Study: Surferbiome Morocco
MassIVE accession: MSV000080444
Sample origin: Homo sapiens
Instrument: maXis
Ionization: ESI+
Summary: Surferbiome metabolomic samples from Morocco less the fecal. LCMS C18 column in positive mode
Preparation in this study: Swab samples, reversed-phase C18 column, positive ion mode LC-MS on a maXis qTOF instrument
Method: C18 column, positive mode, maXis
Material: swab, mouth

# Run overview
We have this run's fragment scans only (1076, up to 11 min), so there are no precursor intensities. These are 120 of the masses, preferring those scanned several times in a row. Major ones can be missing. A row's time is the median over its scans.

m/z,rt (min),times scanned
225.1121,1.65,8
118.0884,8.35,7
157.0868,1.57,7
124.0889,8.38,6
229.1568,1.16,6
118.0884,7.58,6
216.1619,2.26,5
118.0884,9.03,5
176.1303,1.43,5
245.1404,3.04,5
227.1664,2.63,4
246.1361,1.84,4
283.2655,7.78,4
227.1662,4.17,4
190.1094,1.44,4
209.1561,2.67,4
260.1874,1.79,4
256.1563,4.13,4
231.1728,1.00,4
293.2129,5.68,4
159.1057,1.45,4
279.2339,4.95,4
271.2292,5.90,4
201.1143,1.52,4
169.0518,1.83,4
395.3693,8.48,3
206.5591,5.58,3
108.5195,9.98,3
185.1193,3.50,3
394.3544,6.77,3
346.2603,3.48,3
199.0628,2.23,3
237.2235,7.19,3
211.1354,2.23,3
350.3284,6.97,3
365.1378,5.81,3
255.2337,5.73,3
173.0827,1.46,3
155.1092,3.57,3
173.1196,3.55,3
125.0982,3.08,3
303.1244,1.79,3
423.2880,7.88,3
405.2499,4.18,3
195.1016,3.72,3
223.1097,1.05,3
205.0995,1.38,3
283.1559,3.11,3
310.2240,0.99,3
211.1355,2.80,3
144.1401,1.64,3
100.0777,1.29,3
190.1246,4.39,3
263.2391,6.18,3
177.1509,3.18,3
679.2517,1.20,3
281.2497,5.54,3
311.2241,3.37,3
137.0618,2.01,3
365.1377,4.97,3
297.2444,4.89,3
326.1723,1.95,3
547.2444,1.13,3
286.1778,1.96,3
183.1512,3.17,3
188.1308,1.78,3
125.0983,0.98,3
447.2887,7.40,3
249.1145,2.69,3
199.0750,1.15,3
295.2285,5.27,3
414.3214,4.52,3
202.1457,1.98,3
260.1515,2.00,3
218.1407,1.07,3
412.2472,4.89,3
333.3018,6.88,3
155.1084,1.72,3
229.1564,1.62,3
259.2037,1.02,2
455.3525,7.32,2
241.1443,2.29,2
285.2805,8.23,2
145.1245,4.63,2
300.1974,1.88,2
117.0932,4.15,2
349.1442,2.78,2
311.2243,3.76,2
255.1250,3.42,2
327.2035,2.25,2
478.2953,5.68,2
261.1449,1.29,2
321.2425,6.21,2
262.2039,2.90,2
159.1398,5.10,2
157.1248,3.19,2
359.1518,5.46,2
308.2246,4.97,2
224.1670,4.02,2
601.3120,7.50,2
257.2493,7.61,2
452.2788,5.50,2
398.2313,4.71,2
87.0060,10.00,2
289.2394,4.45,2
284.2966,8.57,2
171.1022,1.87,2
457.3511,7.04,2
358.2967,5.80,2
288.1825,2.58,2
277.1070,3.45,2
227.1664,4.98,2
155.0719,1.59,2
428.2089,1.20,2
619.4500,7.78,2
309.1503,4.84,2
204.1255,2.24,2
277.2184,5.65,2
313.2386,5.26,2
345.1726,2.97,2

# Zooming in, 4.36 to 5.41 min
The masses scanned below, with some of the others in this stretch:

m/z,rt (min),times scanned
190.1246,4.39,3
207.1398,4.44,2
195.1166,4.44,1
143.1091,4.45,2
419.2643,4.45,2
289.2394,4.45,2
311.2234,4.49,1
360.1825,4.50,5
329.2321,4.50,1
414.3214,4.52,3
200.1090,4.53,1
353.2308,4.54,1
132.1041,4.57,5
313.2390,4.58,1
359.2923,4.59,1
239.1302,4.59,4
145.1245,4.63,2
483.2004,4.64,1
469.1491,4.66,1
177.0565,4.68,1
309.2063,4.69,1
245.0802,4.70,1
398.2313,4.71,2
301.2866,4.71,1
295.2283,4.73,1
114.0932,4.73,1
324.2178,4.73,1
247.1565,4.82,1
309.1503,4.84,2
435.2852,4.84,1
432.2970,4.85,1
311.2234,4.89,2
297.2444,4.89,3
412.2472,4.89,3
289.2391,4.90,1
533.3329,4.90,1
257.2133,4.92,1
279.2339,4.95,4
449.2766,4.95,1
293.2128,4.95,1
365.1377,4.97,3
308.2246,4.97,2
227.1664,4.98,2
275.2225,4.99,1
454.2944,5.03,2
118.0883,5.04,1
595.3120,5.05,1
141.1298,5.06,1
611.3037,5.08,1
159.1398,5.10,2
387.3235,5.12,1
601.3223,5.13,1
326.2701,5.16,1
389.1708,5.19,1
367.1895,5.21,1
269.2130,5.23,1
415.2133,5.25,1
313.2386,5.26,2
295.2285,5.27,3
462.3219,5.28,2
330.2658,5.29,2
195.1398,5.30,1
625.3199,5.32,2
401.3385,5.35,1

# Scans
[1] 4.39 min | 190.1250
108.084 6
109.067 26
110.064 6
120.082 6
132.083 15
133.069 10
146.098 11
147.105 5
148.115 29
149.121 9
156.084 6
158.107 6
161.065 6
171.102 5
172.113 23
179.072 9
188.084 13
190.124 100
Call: The ion is C12H16NO+. A better scan would help confirm this.

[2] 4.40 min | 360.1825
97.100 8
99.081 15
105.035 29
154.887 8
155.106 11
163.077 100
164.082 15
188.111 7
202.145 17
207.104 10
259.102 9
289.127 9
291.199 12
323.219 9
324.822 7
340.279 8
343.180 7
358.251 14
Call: Best ion formula, uncertain: C20H26NO5+.
Peaks: m/z 289.127 C20H17O2+; m/z 207.104 C12H15O3+; m/z 202.145 C10H20NO3+; m/z 163.077 C10H11O2+; m/z 155.106 C9H15O2+; m/z 105.035 C7H5O+; m/z 99.081 C6H11O+; m/z 97.100 C7H13+

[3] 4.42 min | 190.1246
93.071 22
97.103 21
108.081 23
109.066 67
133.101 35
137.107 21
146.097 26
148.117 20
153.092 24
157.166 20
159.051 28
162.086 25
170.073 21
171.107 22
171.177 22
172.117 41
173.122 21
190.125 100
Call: Best ion formula, uncertain: C12H16NO+.

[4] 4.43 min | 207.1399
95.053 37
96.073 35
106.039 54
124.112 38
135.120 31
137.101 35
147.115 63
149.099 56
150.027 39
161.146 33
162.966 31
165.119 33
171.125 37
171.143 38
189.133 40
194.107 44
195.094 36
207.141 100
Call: Best ion formula, uncertain: C13H19O2+. A better scan would help confirm this. Some main peaks are unassigned, so the spectrum may be mixed.

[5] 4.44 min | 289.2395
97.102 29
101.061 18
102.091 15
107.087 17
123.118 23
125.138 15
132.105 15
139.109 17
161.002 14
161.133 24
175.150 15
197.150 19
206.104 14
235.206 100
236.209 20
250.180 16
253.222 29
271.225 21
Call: Best ion formula, uncertain: C16H33O4+.

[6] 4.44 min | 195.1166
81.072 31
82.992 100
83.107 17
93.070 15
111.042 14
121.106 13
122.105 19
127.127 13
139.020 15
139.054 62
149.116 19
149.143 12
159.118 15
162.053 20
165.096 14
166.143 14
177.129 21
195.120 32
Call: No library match. Formula: undetermined. Precursor loses C4H8 to 139.054. Low-mass fragments fit 149.143 C5H17N4O+, 81.072 C6H9+.

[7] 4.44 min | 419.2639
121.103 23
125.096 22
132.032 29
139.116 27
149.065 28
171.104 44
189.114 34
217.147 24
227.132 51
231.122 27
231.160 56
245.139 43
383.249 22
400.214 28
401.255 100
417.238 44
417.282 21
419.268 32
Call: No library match. Formula: undetermined. Precursor loses H2O to 401.255. Low-mass fragments fit 121.103 C9H13+.

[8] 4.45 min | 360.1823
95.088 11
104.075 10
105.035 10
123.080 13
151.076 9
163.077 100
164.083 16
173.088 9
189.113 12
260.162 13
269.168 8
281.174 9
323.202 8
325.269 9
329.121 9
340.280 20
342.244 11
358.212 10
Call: Best ion formula, uncertain: C20H26NO5+. A better scan would help confirm this.
Peaks: m/z 189.113 C9H17O4+; m/z 163.077 C10H11O2+; m/z 151.076 C9H11O2+; m/z 123.080 C8H11O+; m/z 105.035 C7H5O+

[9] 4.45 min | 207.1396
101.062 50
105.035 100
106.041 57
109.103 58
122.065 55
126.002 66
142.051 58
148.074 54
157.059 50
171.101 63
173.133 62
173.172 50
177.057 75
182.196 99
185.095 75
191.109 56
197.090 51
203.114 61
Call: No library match. Formula: undetermined. Low-mass fragments fit 109.103 C8H13+.

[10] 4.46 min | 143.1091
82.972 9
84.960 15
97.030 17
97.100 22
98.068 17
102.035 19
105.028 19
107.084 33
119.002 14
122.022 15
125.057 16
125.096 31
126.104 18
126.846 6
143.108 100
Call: The ion is C8H15O2+. A better scan would help confirm this.

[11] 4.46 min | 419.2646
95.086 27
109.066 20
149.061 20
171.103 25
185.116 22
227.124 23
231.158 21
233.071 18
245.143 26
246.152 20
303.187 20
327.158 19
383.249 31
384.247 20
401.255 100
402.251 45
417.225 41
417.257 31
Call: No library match. Formula: undetermined. Precursor loses H2O to 401.255.

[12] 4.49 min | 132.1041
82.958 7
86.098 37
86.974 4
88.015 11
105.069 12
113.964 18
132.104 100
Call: The ion is C6H14NO2+. A better scan would help confirm this.

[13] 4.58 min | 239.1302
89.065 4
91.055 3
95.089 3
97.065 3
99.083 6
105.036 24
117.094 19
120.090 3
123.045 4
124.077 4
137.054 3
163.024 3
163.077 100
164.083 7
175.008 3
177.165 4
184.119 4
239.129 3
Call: C13H19O4+; most likely C13H18O4 as [M+H]+. No structure assigned. Likely class: Benzene and substituted derivatives.
Peaks: m/z 239.129 C13H19O4+ precursor; m/z 163.077 C10H11O2+; m/z 117.094 C6H13O2+; m/z 105.036 C7H5O+; m/z 99.083 C6H11O+

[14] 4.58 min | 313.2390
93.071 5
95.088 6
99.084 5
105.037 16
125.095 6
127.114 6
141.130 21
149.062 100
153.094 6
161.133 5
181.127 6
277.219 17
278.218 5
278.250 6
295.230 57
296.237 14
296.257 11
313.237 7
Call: C18H33O4+; most likely C18H32O4 as [M+H]+. No structure assigned.
Peaks: m/z 313.237 C18H33O4+ precursor; m/z 295.230 C18H31O3+; m/z 277.219 C18H29O2+; m/z 161.133 C12H17+; m/z 153.094 C9H13O2+; m/z 149.062 C9H9O2+; m/z 141.130 C9H17O+; m/z 127.114 C8H15O+; m/z 125.095 C8H13O+; m/z 93.071 C7H9+

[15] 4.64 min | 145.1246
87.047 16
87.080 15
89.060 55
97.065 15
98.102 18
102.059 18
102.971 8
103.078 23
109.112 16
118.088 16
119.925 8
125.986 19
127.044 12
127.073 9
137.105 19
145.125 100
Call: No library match. Formula: undetermined. Precursor loses C3H6 to 103.078. Low-mass fragments fit 89.060 C4H9O2+. Commonly read as 89.060 (polyethylene glycol unit), though other structures fit.

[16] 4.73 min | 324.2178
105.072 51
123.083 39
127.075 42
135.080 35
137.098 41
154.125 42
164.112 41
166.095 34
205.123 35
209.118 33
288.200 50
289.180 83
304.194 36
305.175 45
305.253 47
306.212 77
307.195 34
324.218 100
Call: Best ion formula, uncertain: C18H30NO4+.
Peaks: m/z 324.218 C18H30NO4+ precursor; m/z 307.195 C18H27O4+; m/z 306.212 C18H28NO3+; m/z 289.180 C18H25O3+; m/z 288.200 C18H26NO2+; m/z 209.118 C12H17O3+; m/z 205.123 C13H17O2+; m/z 154.125 C9H16NO+; m/z 137.098 C9H13O+; m/z 135.080 C9H11O+; m/z 127.075 C7H11O2+; m/z 123.083 C8H11O+; m/z 105.072 C8H9+

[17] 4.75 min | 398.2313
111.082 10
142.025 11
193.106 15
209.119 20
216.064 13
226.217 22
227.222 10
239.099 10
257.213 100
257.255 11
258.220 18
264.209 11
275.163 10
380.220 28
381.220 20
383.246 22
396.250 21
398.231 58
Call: Level 3: LPE 12:0 | C17H36NO7P | [M+H]+. The spectrum gives chain length, not branching or attachment site.
Peaks: m/z 398.231 C17H37NO7P+ precursor; m/z 380.220 C17H35NO6P+; m/z 257.213 C15H29O3+; m/z 226.217 C14H28NO+; m/z 216.064 C5H15NO6P+; m/z 209.119 C12H17O3+; m/z 111.082 C7H11O+

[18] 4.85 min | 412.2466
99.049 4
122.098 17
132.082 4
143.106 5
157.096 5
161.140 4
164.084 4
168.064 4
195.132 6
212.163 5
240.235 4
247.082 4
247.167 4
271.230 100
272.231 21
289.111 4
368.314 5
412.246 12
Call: Level 3: LPE 13:0 | C18H38NO7P | [M+H]+.
Peaks: m/z 412.246 C18H39NO7P+ precursor; m/z 271.230 C16H31O3+; m/z 240.235 C15H30NO+; m/z 143.106 C8H15O2+; m/z 122.098 C8H12N+

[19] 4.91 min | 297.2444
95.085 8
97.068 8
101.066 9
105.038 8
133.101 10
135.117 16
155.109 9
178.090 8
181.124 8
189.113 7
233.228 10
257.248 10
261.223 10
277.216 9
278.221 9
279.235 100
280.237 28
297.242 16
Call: The ion is C18H33O3+.
Peaks: m/z 297.242 C18H33O3+ precursor; m/z 279.235 C18H31O2+; m/z 261.223 C18H29O+; m/z 233.228 C17H29+; m/z 181.124 C11H17O2+; m/z 155.109 C9H15O2+; m/z 135.117 C10H15+; m/z 133.101 C10H13+; m/z 95.085 C7H11+

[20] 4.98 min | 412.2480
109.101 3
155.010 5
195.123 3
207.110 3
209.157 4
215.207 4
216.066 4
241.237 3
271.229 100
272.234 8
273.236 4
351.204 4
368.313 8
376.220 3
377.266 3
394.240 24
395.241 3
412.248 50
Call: lysophosphatidylethanolamine; LPE 13:0; C18H38NO7P; [M+H]+.
Peaks: m/z 412.248 C18H39NO7P+ precursor; m/z 394.240 C18H37NO6P+; m/z 271.229 C16H31O3+; m/z 209.157 C13H21O2+; m/z 155.010 C3H8O5P+

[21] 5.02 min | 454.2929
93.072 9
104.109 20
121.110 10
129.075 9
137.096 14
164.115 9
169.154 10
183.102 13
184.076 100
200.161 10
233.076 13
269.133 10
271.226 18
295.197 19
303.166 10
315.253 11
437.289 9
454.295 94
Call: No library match. Formula: undetermined. Low-mass fragments fit 104.109 C5H14NO+, 93.072 C7H9+. Commonly read as 104.109 (choline), though other structures fit.

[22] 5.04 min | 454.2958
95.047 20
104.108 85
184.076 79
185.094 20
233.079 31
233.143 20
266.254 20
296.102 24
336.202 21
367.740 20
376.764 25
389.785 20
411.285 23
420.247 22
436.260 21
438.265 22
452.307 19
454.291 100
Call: Fragments are those of a lysophosphatidylcholine. Mass fits LPC 13:0, C21H44NO7P, as [M+H]+.
Peaks: m/z 438.265 C20H41NO7P+; m/z 233.079 C6H18O7P+; m/z 185.094 C6H18O4P+; m/z 104.108 C5H14NO+

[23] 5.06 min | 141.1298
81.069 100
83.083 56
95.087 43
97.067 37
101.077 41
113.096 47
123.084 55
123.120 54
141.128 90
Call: C9H17O+; most likely C9H16O as [M+H]+. No structure assigned. A better scan would help confirm this.
Structure candidates for C9H16O [M+H]+, most likely first: 8-Nonen-2-one, C=CCCCCCC(C)=O 18%; 4-methylocta-5,7-dien-4-ol, C=CC=CC(C)(O)CCC 3%; not listed 79%
Peaks: m/z 141.128 C9H17O+ precursor; m/z 113.096 C7H13O+; m/z 97.067 C6H9O+; m/z 95.087 C7H11+; m/z 81.069 C6H9+

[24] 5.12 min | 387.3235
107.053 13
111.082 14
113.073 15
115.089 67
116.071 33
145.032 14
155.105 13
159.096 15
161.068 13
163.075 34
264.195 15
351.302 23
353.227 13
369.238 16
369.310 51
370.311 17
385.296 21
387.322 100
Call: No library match. Tentative formulas, best first: C21H43N2O4+, score 0.68. Top candidate: [M+H]+ of C21H42N2O4. Assuming C21H43N2O4+: assigned product ions: 369.310 C21H41N2O3+, 351.302 C21H39N2O2+, 163.075 C10H11O2+, 116.071 C5H10NO2+, 115.089 C5H11N2O+, 113.073 C5H9N2O+, 111.082 C7H11O+. Precursor loses 2 H2O to 351.302.

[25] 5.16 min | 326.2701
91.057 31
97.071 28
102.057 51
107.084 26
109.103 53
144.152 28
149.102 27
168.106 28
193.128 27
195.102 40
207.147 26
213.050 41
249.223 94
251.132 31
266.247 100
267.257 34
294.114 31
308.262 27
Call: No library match. Formula: undetermined. Precursor loses H2O to 308.262, C2H4O2 to 266.247. Low-mass fragments fit 109.103 C8H13+, 102.057 C4H8NO2+.

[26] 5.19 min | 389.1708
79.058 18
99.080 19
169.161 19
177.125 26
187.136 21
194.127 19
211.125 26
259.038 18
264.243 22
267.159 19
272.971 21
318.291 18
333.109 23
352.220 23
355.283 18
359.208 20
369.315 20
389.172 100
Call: Best ion formula, uncertain: C16H31NaO7P+. This ion alone may not settle the call.

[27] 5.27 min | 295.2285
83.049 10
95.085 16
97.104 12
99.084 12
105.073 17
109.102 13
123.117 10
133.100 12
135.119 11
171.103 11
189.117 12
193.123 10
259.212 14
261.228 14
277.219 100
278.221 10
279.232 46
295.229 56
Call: The ion is C18H31O3+.
Peaks: m/z 295.229 C18H31O3+ precursor; m/z 277.219 C18H29O2+; m/z 193.123 C12H17O2+; m/z 171.103 C9H15O3+; m/z 135.119 C10H15+; m/z 123.117 C9H15+; m/z 109.102 C8H13+; m/z 95.085 C7H11+; m/z 83.049 C5H7O+

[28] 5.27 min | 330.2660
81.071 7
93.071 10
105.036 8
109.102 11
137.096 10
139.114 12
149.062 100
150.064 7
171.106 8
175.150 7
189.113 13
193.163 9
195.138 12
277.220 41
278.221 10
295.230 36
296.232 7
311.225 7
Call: The ion is C18H36NO4+.
Peaks: m/z 295.230 C18H31O3+; m/z 277.220 C18H29O2+; m/z 189.113 C9H17O4+; m/z 175.150 C13H19+; m/z 149.062 C9H9O2+; m/z 139.114 C9H15O+; m/z 137.096 C9H13O+; m/z 109.102 C8H13+; m/z 93.071 C7H9+; m/z 81.071 C6H9+

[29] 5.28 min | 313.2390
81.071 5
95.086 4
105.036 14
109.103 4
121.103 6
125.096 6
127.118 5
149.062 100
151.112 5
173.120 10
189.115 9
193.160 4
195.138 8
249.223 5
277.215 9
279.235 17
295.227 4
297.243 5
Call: Best ion formula, uncertain: C18H33O4+.
Peaks: m/z 249.223 C17H29O+; m/z 195.138 C12H19O2+; m/z 189.115 C9H17O4+; m/z 173.120 C9H17O3+; m/z 151.112 C10H15O+; m/z 149.062 C9H9O2+; m/z 125.096 C8H13O+; m/z 121.103 C9H13+; m/z 109.103 C8H13+; m/z 105.036 C7H5O+; m/z 81.071 C6H9+

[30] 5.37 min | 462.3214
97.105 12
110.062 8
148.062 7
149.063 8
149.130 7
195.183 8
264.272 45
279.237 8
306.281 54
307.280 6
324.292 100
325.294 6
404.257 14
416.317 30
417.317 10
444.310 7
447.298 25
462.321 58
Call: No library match. Tentative formulas, best first: C22H44N3O7+, score 0.57. Top candidate: [M+H]+ of C22H43N3O7. Assuming C22H44N3O7+: fragment formulas: 444.310 C22H42N3O6+, 416.317 C21H42N3O5+, 324.292 C20H38NO2+, 279.237 C18H31O2+, 264.272 C18H34N+, 149.130 C6H17N2O2+, 149.063 C9H9O2+, 148.062 C5H10NO4+, 110.062 C6H8NO+. Precursor loses CH2O2 to 416.317.

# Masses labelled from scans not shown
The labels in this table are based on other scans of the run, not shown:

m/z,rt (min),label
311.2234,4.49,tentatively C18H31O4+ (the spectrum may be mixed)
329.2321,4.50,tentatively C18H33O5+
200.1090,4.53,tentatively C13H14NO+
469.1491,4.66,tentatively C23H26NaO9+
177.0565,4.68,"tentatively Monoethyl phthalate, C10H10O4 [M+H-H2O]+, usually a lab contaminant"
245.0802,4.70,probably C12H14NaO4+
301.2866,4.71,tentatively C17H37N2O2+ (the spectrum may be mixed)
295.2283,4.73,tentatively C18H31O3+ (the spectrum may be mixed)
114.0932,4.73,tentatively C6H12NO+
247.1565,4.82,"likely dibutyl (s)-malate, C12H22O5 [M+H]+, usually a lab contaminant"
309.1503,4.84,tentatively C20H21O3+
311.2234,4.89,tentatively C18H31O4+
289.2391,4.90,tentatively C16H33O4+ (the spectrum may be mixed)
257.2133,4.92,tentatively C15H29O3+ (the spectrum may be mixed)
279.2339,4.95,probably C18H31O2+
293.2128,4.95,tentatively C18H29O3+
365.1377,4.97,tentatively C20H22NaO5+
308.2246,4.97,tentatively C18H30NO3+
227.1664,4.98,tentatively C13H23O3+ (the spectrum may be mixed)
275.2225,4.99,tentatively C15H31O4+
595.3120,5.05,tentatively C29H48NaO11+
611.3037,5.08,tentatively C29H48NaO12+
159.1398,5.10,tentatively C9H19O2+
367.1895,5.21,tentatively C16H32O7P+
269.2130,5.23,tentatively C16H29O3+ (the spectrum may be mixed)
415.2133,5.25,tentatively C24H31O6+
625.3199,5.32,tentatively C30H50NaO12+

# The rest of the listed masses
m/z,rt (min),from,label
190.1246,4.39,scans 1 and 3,probably C12H16NO+
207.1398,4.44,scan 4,tentatively C13H19O2+ (the spectrum may be mixed)
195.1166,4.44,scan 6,not assigned
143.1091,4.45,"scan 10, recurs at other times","probably C8H15O2+ (perhaps background, or a peak's tail)"
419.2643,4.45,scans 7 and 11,not assigned
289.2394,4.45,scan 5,tentatively C16H33O4+
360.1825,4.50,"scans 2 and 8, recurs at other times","tentatively C20H26NO5+ (perhaps background, or a peak's tail)"
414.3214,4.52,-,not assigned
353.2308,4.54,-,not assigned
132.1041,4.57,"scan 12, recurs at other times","probably C6H14NO2+ (perhaps background, or a peak's tail)"
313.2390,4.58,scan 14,probably C18H32O4 [M+H]+
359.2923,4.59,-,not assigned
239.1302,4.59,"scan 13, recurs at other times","probably C13H18O4 [M+H]+ (perhaps background, or a peak's tail)"
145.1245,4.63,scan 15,not assigned
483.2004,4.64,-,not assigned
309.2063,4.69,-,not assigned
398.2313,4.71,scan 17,"LPE 12:0, C17H36NO7P [M+H]+"
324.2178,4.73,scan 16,tentatively C18H30NO4+
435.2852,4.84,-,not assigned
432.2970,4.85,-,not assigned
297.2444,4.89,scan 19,C18H33O3+
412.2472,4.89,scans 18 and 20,"LPE 13:0, C18H38NO7P [M+H]+"
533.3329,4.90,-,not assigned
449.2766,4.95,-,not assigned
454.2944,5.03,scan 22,"LPC 13:0, C21H44NO7P [M+H]+"
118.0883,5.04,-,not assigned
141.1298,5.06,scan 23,probably C9H16O [M+H]+
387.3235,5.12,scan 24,not assigned
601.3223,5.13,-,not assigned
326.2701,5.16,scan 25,not assigned
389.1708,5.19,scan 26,tentatively C16H31NaO7P+
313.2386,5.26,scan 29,tentatively C18H33O4+
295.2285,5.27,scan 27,C18H31O3+
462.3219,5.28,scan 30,not assigned
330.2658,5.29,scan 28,C18H36NO4+
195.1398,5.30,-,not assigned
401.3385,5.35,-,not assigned